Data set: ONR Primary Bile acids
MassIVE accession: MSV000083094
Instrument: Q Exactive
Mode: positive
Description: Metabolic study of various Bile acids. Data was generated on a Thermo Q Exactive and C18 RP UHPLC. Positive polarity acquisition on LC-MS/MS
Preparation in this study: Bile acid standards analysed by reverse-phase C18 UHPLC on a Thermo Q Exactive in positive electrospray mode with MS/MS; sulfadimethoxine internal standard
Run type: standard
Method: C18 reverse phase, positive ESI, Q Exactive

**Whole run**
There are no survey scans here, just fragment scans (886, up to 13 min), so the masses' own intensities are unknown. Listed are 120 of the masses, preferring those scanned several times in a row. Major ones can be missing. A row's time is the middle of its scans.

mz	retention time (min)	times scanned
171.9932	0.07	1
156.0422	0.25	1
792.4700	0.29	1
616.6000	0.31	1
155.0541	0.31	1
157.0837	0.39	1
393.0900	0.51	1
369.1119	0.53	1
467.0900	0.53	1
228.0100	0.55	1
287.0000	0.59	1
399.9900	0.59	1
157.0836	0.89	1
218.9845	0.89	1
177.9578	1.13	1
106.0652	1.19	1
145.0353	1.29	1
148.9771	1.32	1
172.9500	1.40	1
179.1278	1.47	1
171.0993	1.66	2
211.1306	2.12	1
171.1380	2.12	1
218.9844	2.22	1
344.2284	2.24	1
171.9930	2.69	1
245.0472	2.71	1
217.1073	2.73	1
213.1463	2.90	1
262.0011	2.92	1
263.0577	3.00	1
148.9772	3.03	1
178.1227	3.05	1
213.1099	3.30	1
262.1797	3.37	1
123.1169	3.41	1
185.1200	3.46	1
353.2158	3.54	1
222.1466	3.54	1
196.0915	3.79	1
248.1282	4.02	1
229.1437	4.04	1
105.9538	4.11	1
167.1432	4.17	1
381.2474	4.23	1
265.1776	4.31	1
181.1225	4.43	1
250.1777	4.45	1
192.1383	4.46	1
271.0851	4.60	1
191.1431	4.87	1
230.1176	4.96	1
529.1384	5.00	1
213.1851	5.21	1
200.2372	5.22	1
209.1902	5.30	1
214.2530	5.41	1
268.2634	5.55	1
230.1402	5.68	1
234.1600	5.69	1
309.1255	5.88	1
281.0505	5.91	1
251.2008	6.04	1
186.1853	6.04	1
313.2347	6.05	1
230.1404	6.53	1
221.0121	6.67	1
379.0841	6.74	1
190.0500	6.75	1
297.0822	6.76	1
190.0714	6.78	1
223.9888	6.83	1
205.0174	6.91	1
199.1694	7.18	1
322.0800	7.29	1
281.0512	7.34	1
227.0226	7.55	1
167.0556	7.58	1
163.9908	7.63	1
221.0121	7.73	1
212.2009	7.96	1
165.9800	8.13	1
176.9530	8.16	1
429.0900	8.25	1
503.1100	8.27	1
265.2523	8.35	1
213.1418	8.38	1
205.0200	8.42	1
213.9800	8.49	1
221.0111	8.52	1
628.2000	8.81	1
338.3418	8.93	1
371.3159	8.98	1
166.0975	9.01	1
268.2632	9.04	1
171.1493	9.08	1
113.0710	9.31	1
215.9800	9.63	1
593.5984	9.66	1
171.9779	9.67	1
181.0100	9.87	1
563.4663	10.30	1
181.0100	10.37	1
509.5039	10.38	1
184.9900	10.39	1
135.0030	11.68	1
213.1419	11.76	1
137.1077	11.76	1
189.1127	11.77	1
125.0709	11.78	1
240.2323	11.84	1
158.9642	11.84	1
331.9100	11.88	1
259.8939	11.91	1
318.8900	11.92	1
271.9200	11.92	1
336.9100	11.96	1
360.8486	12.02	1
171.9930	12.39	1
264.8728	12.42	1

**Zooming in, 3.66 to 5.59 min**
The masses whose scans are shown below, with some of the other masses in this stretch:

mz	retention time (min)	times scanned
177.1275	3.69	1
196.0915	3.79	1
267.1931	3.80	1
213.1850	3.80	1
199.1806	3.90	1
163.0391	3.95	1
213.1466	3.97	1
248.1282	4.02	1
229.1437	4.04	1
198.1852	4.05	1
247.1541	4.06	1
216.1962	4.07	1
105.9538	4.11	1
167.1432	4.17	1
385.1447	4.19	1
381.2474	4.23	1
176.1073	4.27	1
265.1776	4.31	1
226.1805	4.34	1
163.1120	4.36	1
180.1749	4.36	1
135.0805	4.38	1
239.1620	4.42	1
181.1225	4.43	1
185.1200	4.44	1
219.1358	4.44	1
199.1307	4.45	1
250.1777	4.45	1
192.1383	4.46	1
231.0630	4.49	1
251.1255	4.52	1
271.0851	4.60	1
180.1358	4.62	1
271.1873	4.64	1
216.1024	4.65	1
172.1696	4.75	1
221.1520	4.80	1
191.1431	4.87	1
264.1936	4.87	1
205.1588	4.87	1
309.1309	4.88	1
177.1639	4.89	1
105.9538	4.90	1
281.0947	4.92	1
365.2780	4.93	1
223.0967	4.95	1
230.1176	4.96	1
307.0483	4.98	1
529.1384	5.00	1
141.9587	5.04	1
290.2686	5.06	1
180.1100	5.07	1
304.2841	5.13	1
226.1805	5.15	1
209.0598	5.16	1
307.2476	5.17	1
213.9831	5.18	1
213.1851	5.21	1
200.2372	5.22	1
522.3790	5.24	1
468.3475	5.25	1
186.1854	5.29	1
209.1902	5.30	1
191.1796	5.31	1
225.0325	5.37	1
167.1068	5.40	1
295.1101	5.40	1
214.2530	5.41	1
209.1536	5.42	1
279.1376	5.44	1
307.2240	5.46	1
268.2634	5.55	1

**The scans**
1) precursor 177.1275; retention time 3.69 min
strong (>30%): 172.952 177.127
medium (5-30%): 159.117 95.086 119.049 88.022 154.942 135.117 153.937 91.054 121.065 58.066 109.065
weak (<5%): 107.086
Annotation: The ion is C12H17O+.

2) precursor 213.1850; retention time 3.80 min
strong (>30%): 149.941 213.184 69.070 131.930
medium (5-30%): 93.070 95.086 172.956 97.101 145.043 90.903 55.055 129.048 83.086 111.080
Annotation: Ion C13H25O2+, likely [M+H]+ of C13H24O2; structure open.

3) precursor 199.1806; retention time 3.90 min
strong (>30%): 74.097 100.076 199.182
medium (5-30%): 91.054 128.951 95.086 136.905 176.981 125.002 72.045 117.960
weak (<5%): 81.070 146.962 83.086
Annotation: Ion C11H23N2O+, likely [M+H]+ of C11H22N2O; structure open.
Structure candidates for C11H22N2O [M+H]+, most likely first: 0.20 3-cyclohexyl-1,1-diethylurea, CCN(CC)C(=O)NC1CCCCC1 | 0.80 something else
Peak assignments: 72.045 = C3H6NO+ | 74.097 = C4H12N+ | 81.070 = C6H9+ | 83.086 = C6H11+ | 91.054 = C7H7+ | 95.086 = C7H11+ | 100.076 = C5H10NO+ (loss of C6H13N) | 199.182 = precursor

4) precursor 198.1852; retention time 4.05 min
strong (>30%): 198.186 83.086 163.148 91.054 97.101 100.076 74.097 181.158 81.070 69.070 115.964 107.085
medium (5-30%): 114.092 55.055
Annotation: The ion is C12H24NO+.
Structure candidates for C12H25NO2 [M+H-H2O]+, most likely first: 0.07 3-hydroxydodecanamide, CCCCCCCCCC(O)CC(N)=O | 0.03 CCCCCCC(O)CCCCC(N)=O (in silico) | 0.90 something else
Peak assignments: 55.055 = C4H7+ | 69.070 = C5H9+ | 74.097 = C4H12N+ | 81.070 = C6H9+ | 83.086 = C6H11+ | 91.054 = C7H7+ | 97.101 = C7H13+ | 100.076 = C5H10NO+ (loss of C7H14) | 107.085 = C8H11+ | 114.092 = C6H12NO+ (loss of C6H12) | 163.148 = C12H19+ (loss of H2O + NH3) | 181.158 = C12H21O+ (loss of NH3) | 198.186 = precursor

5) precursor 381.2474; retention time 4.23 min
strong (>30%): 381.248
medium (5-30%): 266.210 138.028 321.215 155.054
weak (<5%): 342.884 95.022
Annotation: Best ion formula, uncertain: C17H34N4NaO4+.
Structure candidates for C17H34N4O4 [M+Na]+, most likely first: 0.14 VLK, CC(C)CC(NC(=O)C(N)C(C)C)C(=O)NC(CCCCN)C(=O)O | 0.06 valylisoleucyllysine, CCC(C)C(NC(=O)C(N)C(C)C)C(=O)NC(CCCCN)C(=O)O | 0.80 something else
Peak assignments: 95.022 = C2H4N2NaO+ | 138.028 = C3H5N3NaO2+ | 266.210 = C14H29NNaO2+ | 321.215 = C16H30N2NaO3+ (loss of CH4N2O) | 381.248 = precursor

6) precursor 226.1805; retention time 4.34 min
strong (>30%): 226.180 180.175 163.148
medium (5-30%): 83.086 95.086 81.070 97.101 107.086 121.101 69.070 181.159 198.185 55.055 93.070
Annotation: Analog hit: FA 13:1;O2 | [M+H-H2O]+ | delta -0.9840 | +HN -O. Ion formula C13H24NO2+. Most simply O replaced by NH (such as acid to amide), position undetermined. The scaffold is a hypothesis.
Peak assignments: 55.055 = C4H7+ | 69.070 = C5H9+ | 81.070 = C6H9+ | 83.086 = C6H11+ | 93.070 = C7H9+ | 95.086 = C7H11+ | 97.101 = C7H13+ | 107.086 = C8H11+ | 121.101 = C9H13+ | 163.148 = C12H19+ (loss of CH5NO2) | 180.175 = C12H22N+ (loss of CH2O2) | 181.159 = C12H21O+ (loss of CH3NO) | 226.180 = precursor

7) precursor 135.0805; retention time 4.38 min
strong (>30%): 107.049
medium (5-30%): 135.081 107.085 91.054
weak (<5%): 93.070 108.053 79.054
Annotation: The ion is C9H11O+.
Peak assignments: 79.054 = C6H7+ (loss of C3H4O) | 91.054 = C7H7+ (loss of C2H4O) | 93.070 = C7H9+ (loss of C2H2O) | 107.049 = C7H7O+ (loss of C2H4) | 107.085 = C8H11+ (loss of CO) | 135.081 = precursor

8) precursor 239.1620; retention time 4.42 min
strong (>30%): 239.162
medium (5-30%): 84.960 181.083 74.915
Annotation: Best ion formula, uncertain: C12H24NaO3+.

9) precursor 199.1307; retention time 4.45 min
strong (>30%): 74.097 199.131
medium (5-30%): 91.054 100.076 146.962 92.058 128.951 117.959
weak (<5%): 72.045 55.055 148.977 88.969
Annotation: No formula scored well. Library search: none.

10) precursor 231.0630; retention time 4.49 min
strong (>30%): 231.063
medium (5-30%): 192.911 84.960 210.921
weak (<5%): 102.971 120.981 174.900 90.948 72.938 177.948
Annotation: Best ion formula, uncertain: C11H12NaO4+. This ion alone may not settle the call.

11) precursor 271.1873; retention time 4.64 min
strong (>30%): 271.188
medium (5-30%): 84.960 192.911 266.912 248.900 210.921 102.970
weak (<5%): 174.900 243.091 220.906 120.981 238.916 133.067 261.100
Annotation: Reads as inorganic or metal-containing ion.

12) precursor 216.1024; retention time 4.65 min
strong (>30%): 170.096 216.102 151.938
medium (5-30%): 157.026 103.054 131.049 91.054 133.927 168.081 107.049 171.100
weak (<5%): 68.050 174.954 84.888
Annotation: Tentatively 3-phenyl-2-pyrrolylpropanoic acid, O=C(O)C(Cc1ccccc1)n1cccc1 (C13H13NO2, [M+H]+).
Structure candidates for C13H13NO2 [M+H]+, most likely first: 0.67 3-phenyl-2-pyrrolylpropanoic acid, O=C(O)C(Cc1ccccc1)n1cccc1 | 0.03 [2-phenyl-2-(1H-pyrrol-3-yl)ethyl] formate, O=COCC(c1ccccc1)c1cc[nH]c1 | 0.30 something else
Peak assignments: 91.054 = C7H7+ | 103.054 = C8H7+ | 107.049 = C7H7O+ | 131.049 = C9H7O+ (loss of C4H7NO) | 168.081 = C12H10N+ (loss of CH4O2) | 170.096 = C12H12N+ (loss of CH2O2) | 216.102 = precursor

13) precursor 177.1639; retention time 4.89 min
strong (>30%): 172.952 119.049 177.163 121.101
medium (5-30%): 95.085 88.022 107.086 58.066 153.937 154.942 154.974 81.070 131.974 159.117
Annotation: Best ion formula, uncertain: C13H21+. Much of the strong signal is not assigned to this ion.

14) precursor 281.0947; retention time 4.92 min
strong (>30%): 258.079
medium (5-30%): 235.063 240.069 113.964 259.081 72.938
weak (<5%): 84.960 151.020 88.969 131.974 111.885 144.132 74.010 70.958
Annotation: Likely iron adduct ion: FeC12H21N2O2+.

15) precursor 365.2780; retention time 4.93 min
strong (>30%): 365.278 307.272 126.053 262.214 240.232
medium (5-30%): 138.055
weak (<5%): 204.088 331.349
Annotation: [M+Na]+ of C19H38N2O3: Lauramidopropyl betaine, CCCCCCCCCCCC(=O)NCCC[N+](C)(C)CC(=O)[O-], or an isomer much like it. Likely class: Carboxylic acids and derivatives.
Peak assignments: 126.053 = C4H9NNaO2+ | 138.055 = C7H8NO2+ | 240.232 = C15H30NO+ | 262.214 = C15H29NNaO+ | 307.272 = C17H36N2NaO+ (loss of C2H2O2) | 365.278 = precursor

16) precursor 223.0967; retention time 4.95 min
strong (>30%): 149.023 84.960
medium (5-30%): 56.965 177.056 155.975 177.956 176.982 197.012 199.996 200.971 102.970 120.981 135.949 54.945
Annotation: Tentatively Diethyl phthalate, CCOC(=O)c1ccccc1C(=O)OCC or a related isomer (C12H14O4, [M+H]+).
Structure candidates for C12H14O4 [M+H]+, most likely first: 0.33 Diethyl phthalate, CCOC(=O)c1ccccc1C(=O)OCC | 0.04 Monobutyl phthalate, CCCCOC(=O)c1ccccc1C(=O)O | 0.63 something else
Peak assignments: 149.023 = C8H5O3+ (loss of C4H10O) | 177.056 = C10H9O3+ (loss of C2H6O)

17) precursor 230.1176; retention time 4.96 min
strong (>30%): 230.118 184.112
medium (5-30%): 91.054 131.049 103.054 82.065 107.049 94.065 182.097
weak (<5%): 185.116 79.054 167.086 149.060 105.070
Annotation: Tentatively 2-(2-methylpyrrol-1-yl)-3-phenylpropanoic acid, Cc1cccn1C(Cc1ccccc1)C(=O)O (C14H15NO2, [M+H]+).
Structure candidates for C14H15NO2 [M+H]+, most likely first: 0.54 2-(2-methylpyrrol-1-yl)-3-phenylpropanoic acid, Cc1cccn1C(Cc1ccccc1)C(=O)O | 0.03 Cc1ccn(C(Cc2ccccc2)C(=O)O)c1 (in silico) | 0.43 something else
Peak assignments: 82.065 = C5H8N+ | 91.054 = C7H7+ | 94.065 = C6H8N+ | 103.054 = C8H7+ | 107.049 = C7H7O+ | 131.049 = C9H7O+ (loss of C5H9NO) | 182.097 = C13H12N+ (loss of CH4O2) | 184.112 = C13H14N+ (loss of CH2O2) | 230.118 = precursor

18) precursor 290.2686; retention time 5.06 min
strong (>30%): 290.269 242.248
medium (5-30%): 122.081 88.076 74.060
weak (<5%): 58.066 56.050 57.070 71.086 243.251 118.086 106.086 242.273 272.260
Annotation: Ion C16H36NO3+, likely [M+H]+ of C16H35NO3; structure open.
Structure candidates for C16H35NO3 [M+H]+, most likely first: 0.49 N,N-bis(2-hydroxyethyl)dodecan-1-amine oxide, CCCCCCCCCCCC[N+]([O-])(CCO)CCO | 0.51 something else
Peak assignments: 56.050 = C3H6N+ | 57.070 = C4H9+ | 58.066 = C3H8N+ | 71.086 = C5H11+ | 74.060 = C3H8NO+ | 88.076 = C4H10NO+ | 106.086 = C4H12NO2+ | 118.086 = C5H12NO2+ | 122.081 = C4H12NO3+ | 242.248 = C15H32NO+ (loss of CH4O2) | 290.269 = precursor

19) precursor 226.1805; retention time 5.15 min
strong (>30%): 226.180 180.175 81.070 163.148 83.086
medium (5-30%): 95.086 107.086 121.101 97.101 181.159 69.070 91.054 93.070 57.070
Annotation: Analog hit: FA 13:1;O2 | [M+H-H2O]+ | delta -0.9840 | +HN -O. That gives C13H24NO2+. Probably O replaced by NH (such as acid to amide); the site is not known. The scaffold is a hypothesis.
Peak assignments: 57.070 = C4H9+ | 69.070 = C5H9+ | 81.070 = C6H9+ | 83.086 = C6H11+ | 93.070 = C7H9+ | 95.086 = C7H11+ | 97.101 = C7H13+ | 107.086 = C8H11+ | 121.101 = C9H13+ | 163.148 = C12H19+ (loss of CH5NO2) | 180.175 = C12H22N+ (loss of CH2O2) | 181.159 = C12H21O+ (loss of CH3NO) | 226.180 = precursor

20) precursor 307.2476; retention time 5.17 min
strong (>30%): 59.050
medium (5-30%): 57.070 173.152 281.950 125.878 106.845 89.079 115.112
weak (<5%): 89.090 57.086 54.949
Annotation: Tentative formulas, best first: C16H35O5+ 0.42. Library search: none.

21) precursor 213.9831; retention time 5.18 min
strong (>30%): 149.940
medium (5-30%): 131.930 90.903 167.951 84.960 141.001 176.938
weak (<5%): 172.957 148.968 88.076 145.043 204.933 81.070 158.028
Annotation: Reads as inorganic or metal-containing ion.

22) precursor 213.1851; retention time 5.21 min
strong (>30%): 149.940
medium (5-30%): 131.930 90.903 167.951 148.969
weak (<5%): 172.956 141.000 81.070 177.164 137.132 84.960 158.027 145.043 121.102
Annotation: Reads as inorganic or metal-containing ion.

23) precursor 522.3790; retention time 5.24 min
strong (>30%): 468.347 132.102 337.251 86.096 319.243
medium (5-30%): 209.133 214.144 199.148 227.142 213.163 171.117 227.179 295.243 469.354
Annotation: [M+H]+ of C30H51NO6: Leucocholic acid, CC(C)CC(NC(=O)CCC(C)C1CCC2C3C(O)CC4CC(O)CCC4(C)C3CC(O)C12C)C(=O)O, or an isomer much like it.
Structure candidates for C30H51NO6 [M+H]+, most likely first: 0.08 Leucocholic acid, CC(C)CC(NC(=O)CCC(C)C1CCC2C3C(O)CC4CC(O)CCC4(C)C3CC(O)C12C)C(=O)O | 0.06 Ile-CA, CCC(C)C(NC(=O)CCC(C)C1CCC2C3C(O)CC4CC(O)CCC4(C)C3CC(O)C12C)C(=O)O | 0.06 CC(CCC(=O)NCCCCCC(=O)O)C1CCC2C3C(O)CC4CC(O)CCC4(C)C3CC(O)C12C | 0.03 CCC(C)C(NC(=O)CCC(C)C1CCC2C3CC(O)C4CC(O)CCC4(C)C3CC(O)C12C)C(=O)O | 0.03 COC(=O)C(NC(=O)CCC(C)C1CCC2C3C(O)CC4CC(O)CCC4(C)C3CC(O)C12C)C(C)C | 0.74 something else
Peak assignments: 86.096 = C5H12N+ | 132.102 = C6H14NO2+ | 171.117 = C13H15+ | 199.148 = C15H19+ | 209.133 = C16H17+ | 213.163 = C16H21+ | 214.144 = C11H20NO3+ | 227.179 = C17H23+ | 468.347 = C30H46NO3+ (loss of 3 H2O) | 469.354 = C27H49O6+ (loss of C3H3N)

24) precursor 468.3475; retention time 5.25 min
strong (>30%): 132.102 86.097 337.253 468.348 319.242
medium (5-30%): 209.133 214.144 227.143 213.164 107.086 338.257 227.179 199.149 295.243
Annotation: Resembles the [M+H-2H2O]+ spectrum of Ile-DCA (CCC(C)C(NC(=O)CCC(C)C1CCC2C3CCC4CC(O)CCC4(C)C3CC(O)C12C)C(=O)O, m/z 470.3629); the precursor differs by -H2. Ion formula C30H46NO3+. The formula is firmer than the structure.
Peak assignments: 86.097 = C5H12N+ | 107.086 = C8H11+ | 132.102 = C6H14NO2+ | 199.149 = C15H19+ | 209.133 = C16H17+ | 213.164 = C16H21+ | 214.144 = C11H20NO3+ | 227.143 = C16H19O+ | 227.179 = C17H23+ | 295.243 = C22H31+ | 319.242 = C24H31+ | 337.253 = C24H33O+ | 468.348 = precursor

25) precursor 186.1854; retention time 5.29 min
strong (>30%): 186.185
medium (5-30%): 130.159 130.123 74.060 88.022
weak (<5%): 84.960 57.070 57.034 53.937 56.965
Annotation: Ion C11H24NO+, likely [M+H]+ of C11H23NO; structure open.
Structure candidates for C11H23NO [M+H]+, most likely first: 0.31 N,N-dibutylpropanamide, CCCCN(CCCC)C(=O)CC | 0.69 something else
Peak assignments: 57.034 = C3H5O+ | 57.070 = C4H9+ | 74.060 = C3H8NO+ | 130.123 = C7H16NO+ (loss of C4H8) | 130.159 = C8H20N+ (loss of C3H4O) | 186.185 = precursor

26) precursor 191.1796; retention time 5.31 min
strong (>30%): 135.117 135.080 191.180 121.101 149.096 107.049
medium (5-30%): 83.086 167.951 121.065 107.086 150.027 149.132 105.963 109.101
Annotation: The ion is C14H23+.
Peak assignments: 83.086 = C6H11+ | 107.086 = C8H11+ (loss of C6H12) | 109.101 = C8H13+ (loss of C6H10) | 121.101 = C9H13+ (loss of C5H10) | 135.117 = C10H15+ (loss of C4H8) | 149.132 = C11H17+ (loss of C3H6) | 191.180 = precursor

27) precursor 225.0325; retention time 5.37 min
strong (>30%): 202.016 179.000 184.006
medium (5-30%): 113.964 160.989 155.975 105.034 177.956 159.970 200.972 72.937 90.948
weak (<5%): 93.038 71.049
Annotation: Likely iron adduct ion: FeC8H13N2O2+.

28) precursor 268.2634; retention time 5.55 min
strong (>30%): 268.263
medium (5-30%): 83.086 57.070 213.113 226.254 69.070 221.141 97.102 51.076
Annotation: The ion is C17H34NO+.
Peak assignments: 57.070 = C4H9+ | 69.070 = C5H9+ | 83.086 = C6H11+ | 97.102 = C7H13+ | 226.254 = C15H32N+ (loss of C2H2O) | 268.263 = precursor

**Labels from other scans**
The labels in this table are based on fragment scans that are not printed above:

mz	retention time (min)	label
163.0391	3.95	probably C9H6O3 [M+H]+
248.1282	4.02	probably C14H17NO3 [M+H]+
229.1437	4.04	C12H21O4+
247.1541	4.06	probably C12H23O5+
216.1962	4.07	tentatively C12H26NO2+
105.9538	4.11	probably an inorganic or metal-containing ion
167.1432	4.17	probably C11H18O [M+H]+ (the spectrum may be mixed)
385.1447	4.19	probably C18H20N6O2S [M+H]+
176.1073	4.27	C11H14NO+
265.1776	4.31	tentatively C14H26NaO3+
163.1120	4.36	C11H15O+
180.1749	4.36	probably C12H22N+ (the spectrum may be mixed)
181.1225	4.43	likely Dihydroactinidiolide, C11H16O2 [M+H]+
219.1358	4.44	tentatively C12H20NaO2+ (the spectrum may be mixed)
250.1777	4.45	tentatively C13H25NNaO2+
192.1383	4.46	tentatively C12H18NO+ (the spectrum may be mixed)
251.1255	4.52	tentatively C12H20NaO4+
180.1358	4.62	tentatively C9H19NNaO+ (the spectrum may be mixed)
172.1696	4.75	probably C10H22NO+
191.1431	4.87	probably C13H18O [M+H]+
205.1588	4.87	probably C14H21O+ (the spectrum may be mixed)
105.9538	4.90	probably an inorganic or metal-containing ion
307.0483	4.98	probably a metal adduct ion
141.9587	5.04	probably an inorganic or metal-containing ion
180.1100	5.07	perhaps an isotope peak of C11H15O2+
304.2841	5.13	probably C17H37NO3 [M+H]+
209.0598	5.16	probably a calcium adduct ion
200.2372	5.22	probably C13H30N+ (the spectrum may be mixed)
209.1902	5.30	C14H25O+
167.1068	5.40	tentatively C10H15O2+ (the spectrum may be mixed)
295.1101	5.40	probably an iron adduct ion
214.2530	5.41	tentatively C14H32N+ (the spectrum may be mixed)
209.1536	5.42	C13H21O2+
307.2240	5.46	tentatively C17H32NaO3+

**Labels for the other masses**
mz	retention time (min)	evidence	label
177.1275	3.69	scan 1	probably C12H17O+
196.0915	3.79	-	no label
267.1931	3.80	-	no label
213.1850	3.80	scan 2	probably C13H24O2 [M+H]+
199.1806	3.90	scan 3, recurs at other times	probably C11H22N2O [M+H]+ (perhaps background, or a peak's tail)
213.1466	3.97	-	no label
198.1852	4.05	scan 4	C12H24NO+
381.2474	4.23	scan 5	tentatively C17H34N4NaO4+
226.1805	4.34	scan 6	C13H24NO2+
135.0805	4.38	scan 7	C9H11O+
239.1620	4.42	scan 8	tentatively C12H24NaO3+
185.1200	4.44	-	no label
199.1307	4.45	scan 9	no label
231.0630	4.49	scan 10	tentatively C11H12NaO4+
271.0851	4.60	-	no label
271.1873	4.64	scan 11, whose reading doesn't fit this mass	no label
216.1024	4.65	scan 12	tentatively 3-phenyl-2-pyrrolylpropanoic acid, C13H13NO2 [M+H]+
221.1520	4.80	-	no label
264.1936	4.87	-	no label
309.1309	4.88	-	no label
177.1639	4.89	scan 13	tentatively C13H21+ (the spectrum may be mixed)
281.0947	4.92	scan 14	probably an iron adduct ion
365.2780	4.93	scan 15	Lauramidopropyl betaine or an isomer, C19H38N2O3 [M+Na]+, usually a lab contaminant
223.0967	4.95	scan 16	tentatively Diethyl phthalate or an isomer, C12H14O4 [M+H]+, usually a lab contaminant
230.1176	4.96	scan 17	tentatively 2-(2-methylpyrrol-1-yl)-3-phenylpropanoic acid, C14H15NO2 [M+H]+
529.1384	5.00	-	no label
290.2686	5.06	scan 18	probably C16H35NO3 [M+H]+
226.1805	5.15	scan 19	C13H24NO2+
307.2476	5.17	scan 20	no label
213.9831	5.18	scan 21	probably an inorganic or metal-containing ion
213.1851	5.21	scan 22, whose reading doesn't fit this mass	no label
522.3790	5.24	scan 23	Leucocholic acid or an isomer, C30H51NO6 [M+H]+
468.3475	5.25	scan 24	C30H46NO3+
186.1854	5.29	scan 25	probably C11H23NO [M+H]+
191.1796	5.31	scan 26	C14H23+
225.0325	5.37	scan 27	probably an iron adduct ion
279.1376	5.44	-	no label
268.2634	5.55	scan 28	C17H34NO+